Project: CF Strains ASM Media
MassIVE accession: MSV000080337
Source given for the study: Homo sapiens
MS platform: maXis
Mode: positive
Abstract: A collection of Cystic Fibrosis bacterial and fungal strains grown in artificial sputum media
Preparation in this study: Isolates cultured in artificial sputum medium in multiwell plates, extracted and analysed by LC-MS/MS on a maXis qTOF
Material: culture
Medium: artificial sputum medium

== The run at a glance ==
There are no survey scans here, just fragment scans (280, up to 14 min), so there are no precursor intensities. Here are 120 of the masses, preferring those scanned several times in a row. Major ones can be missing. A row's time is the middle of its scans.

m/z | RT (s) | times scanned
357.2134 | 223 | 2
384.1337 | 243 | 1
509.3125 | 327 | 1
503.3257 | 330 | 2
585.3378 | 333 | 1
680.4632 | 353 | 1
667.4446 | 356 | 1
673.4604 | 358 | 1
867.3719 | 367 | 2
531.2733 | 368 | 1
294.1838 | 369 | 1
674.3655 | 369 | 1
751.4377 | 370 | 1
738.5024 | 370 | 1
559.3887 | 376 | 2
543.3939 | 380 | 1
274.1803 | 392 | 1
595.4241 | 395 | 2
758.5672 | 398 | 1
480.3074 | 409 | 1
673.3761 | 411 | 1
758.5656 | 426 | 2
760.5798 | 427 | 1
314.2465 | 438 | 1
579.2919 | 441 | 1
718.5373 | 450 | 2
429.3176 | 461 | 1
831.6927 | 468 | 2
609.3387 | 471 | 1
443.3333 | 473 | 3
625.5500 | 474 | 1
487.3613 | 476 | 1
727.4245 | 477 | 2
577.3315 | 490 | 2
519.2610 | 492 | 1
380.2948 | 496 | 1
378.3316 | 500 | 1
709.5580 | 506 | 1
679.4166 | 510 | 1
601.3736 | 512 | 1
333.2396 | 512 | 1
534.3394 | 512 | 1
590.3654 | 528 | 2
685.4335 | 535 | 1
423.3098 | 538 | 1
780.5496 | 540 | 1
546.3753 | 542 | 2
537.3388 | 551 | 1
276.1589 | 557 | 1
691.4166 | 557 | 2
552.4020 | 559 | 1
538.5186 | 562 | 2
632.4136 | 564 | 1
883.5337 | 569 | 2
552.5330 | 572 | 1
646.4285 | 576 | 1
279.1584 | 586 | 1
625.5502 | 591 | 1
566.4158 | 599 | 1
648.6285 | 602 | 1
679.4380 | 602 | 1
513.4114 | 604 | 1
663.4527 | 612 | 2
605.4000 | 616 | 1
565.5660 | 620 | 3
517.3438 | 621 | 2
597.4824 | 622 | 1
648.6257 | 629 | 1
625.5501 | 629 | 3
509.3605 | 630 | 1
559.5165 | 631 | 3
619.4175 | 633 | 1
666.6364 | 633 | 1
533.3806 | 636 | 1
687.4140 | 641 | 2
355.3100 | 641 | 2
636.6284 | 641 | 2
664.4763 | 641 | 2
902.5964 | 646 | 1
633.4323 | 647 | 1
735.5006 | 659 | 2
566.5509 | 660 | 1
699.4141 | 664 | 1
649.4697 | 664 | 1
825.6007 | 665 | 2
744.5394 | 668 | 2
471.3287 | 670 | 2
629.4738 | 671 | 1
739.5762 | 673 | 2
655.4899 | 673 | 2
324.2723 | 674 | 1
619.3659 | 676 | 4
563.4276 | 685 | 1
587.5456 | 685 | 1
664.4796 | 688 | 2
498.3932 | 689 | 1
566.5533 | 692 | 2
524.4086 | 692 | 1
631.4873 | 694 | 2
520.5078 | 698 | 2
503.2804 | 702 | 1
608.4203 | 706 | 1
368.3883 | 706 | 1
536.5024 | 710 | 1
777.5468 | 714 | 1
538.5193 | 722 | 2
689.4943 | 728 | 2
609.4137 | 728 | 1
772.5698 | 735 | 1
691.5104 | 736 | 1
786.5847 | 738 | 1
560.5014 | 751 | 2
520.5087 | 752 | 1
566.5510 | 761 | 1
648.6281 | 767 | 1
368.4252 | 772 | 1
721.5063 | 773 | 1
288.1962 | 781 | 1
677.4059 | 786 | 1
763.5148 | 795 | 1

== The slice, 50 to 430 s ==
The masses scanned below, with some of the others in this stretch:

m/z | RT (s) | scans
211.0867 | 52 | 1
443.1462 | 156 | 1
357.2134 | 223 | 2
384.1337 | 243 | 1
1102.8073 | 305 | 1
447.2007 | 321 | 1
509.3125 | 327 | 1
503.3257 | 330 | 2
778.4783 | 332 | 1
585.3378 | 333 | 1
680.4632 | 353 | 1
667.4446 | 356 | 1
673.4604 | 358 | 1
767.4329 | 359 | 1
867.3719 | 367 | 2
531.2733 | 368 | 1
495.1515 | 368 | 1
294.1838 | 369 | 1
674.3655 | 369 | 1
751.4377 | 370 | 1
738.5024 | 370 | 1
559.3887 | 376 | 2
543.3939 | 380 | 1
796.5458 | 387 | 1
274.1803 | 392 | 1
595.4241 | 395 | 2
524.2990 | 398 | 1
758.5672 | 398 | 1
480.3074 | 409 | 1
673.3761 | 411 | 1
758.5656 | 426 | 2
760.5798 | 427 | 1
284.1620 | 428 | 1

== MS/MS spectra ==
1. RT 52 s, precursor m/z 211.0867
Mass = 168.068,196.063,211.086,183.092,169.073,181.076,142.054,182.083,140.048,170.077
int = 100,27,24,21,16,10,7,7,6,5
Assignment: Likely Pyocyanin, C[n+]1c2ccccc2nc2c([O-])cccc21 (C13H10N2O, [M+H]+). Likely class: Diazanaphthalenes.
Assigned peaks:
181.076 C12H9N2+ loss of CH2O
183.092 C12H11N2+ loss of CO
211.086 precursor
Candidates for C13H10N2O [M+H]+, with the chance of each:
Pyocyanin, C[n+]1c2ccccc2nc2c([O-])cccc21, p=0.86
other, p=0.14

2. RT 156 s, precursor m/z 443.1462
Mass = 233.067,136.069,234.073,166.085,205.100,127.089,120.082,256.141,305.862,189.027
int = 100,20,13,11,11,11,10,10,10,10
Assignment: Tentatively Pyocyanin, C[n+]1c2ccccc2nc2c([O-])cccc21 (C13H10N2O, [2M+Na]+). Another ion of the same compound would help confirm this.
Assigned peaks:
120.082 C8H10N+
233.067 C13H10N2NaO+

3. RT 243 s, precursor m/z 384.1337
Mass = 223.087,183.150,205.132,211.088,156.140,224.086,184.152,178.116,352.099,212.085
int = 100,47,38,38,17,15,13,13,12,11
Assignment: Not annotated.

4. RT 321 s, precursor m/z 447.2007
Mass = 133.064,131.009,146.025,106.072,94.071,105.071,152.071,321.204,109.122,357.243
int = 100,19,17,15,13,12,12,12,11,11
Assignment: Tentatively Didrovaltrate, CC(=O)OC1CC2C(COC(=O)CC(C)C)=COC(OC(=O)CC(C)C)C2C12CO2 (C22H32O8, [M+Na]+). A better scan would help confirm this.
Assigned peaks:
105.071 C8H9+
131.009 C6H4NaO2+
133.064 C9H9O+
Candidates for C22H32O8 [M+Na]+, with the chance of each:
Didrovaltrate, CC(=O)OC1CC2C(COC(=O)CC(C)C)=COC(OC(=O)CC(C)C)C2C12CO2, p=0.52
5,6-dihydrovaltrate, CC(=O)OCC1=COC(OC(=O)CC(C)C)C2C1CC(OC(=O)CC(C)C)C21CO1, p=0.15
other, p=0.33

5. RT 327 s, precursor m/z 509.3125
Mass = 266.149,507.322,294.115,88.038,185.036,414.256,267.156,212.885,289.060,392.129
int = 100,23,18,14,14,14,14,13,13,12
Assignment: Ion formula probably C32H42N2NaO2+. Another ion of the same compound would help confirm this. Much of the strong signal is not assigned to this ion.

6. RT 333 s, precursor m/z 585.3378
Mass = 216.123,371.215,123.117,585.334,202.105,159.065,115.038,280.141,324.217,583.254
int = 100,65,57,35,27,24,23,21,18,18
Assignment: Small ions: 123.117 C9H15+.

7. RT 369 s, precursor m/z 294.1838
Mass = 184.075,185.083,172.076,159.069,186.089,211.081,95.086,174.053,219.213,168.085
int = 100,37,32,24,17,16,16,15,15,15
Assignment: Small ions: 95.086 C7H11+. Candidate ion formulas, none certain: C20H24NO+ 0.31.

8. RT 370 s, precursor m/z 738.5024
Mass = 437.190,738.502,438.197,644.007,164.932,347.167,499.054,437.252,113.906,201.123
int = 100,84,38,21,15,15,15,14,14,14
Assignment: Ion formula probably C41H73NO8P+. A better scan would help confirm this.

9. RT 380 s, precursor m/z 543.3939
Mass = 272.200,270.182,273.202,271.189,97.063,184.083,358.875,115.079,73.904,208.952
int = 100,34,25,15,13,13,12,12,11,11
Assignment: Ion formula probably C36H51N2O2+. A better scan would help confirm this. Much of the strong signal is not assigned to this ion.

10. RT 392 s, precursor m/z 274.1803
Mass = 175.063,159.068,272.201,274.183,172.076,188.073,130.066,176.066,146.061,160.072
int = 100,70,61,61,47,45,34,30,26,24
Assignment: C17H24NO2+; most likely C17H23NO2 as [M+H]+. No structure assigned.

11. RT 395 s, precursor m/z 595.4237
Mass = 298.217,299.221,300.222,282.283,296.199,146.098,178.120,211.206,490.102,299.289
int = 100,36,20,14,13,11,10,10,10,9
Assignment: Ion formula probably C40H55N2O2+. A better scan would help confirm this.
Assigned peaks:
146.098 C10H12N+
211.206 C14H27O+
296.199 C20H26NO+
298.217 C20H28NO+

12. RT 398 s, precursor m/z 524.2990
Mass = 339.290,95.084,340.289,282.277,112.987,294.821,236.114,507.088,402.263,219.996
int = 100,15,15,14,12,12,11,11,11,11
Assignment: A weak lead: LPS 18:1, C24H46NO9P, [M+H]+.
Assigned peaks:
112.987 C4HO4+
236.114 C9H18NO6+
339.290 C21H39O3+ loss of C3H8NO6P
402.263 C17H41NO7P+ loss of C7H6O2

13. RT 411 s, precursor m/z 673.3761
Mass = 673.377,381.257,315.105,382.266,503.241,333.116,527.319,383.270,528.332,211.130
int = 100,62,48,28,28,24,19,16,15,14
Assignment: Ion formula probably C32H58NaO13+.
Assigned peaks:
211.130 C10H20NaO3+
527.319 C26H48NaO9+ loss of C6H10O4
673.377 precursor
Candidates for C32H58O13 [M+Na]+, with the chance of each:
Rha-Rha-C10-C10, CCCCCCCC(CC(=O)O)OC(=O)CC(CCCCCCC)OC1OC(C)C(O)C(O)C1OC1OC(C)C(O)C(O)C1O, p=0.38
CCCCCC(C)C(CC(=O)O)OC(=O)CC(OC1OC(C)C(O)C(O)C1OC1OC(C)C(O)C(O)C1O)C(C)CCCCC, p=0.05
CCCCCCCC(CC(=O)O)OC(=O)CC(CCCCCCC)OC1OC(C)C(O)C(OC2OC(C)C(O)C(O)C2O)C1O, p=0.05
other, p=0.52

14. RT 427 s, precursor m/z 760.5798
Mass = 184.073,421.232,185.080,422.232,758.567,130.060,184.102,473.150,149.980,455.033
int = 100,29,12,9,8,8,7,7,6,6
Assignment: Probably PC 34:1, C42H82NO8P, as [M+H]+.
Assigned peaks:
184.073 C5H15NO4P+
185.080 C9H13O4+
421.232 C20H38O7P+

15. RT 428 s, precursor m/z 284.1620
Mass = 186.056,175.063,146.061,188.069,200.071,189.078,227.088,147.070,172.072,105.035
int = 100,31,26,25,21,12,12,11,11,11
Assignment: No annotation.

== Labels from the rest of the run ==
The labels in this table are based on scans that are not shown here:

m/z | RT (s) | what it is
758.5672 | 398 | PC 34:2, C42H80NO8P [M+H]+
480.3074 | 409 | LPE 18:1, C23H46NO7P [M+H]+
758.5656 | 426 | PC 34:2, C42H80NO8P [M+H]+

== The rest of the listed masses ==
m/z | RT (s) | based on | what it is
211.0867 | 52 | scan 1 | likely Pyocyanin, C13H10N2O [M+H]+
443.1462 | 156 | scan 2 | tentatively Pyocyanin, C13H10N2O [2M+Na]+
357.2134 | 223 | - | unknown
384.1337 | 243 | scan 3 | unknown
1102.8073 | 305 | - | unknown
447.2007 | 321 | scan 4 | tentatively Didrovaltrate, C22H32O8 [M+Na]+
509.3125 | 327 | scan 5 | tentatively C32H42N2NaO2+ (the spectrum may be mixed)
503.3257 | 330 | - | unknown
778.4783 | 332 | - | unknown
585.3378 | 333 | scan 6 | unknown
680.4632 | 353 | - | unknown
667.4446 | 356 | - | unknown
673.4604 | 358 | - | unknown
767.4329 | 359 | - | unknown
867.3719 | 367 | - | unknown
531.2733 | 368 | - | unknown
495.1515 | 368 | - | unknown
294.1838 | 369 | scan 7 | unknown
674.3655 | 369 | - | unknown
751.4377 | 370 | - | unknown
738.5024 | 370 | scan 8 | tentatively C41H73NO8P+
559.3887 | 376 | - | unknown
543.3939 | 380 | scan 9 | tentatively C36H51N2O2+ (the spectrum may be mixed)
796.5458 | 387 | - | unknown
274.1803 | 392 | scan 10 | probably C17H23NO2 [M+H]+
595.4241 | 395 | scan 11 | tentatively C40H55N2O2+
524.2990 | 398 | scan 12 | tentatively LPS 18:1, C24H46NO9P [M+H]+
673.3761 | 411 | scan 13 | tentatively C32H58NaO13+
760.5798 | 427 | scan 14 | likely PC 34:1, C42H82NO8P [M+H]+
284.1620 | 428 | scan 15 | unknown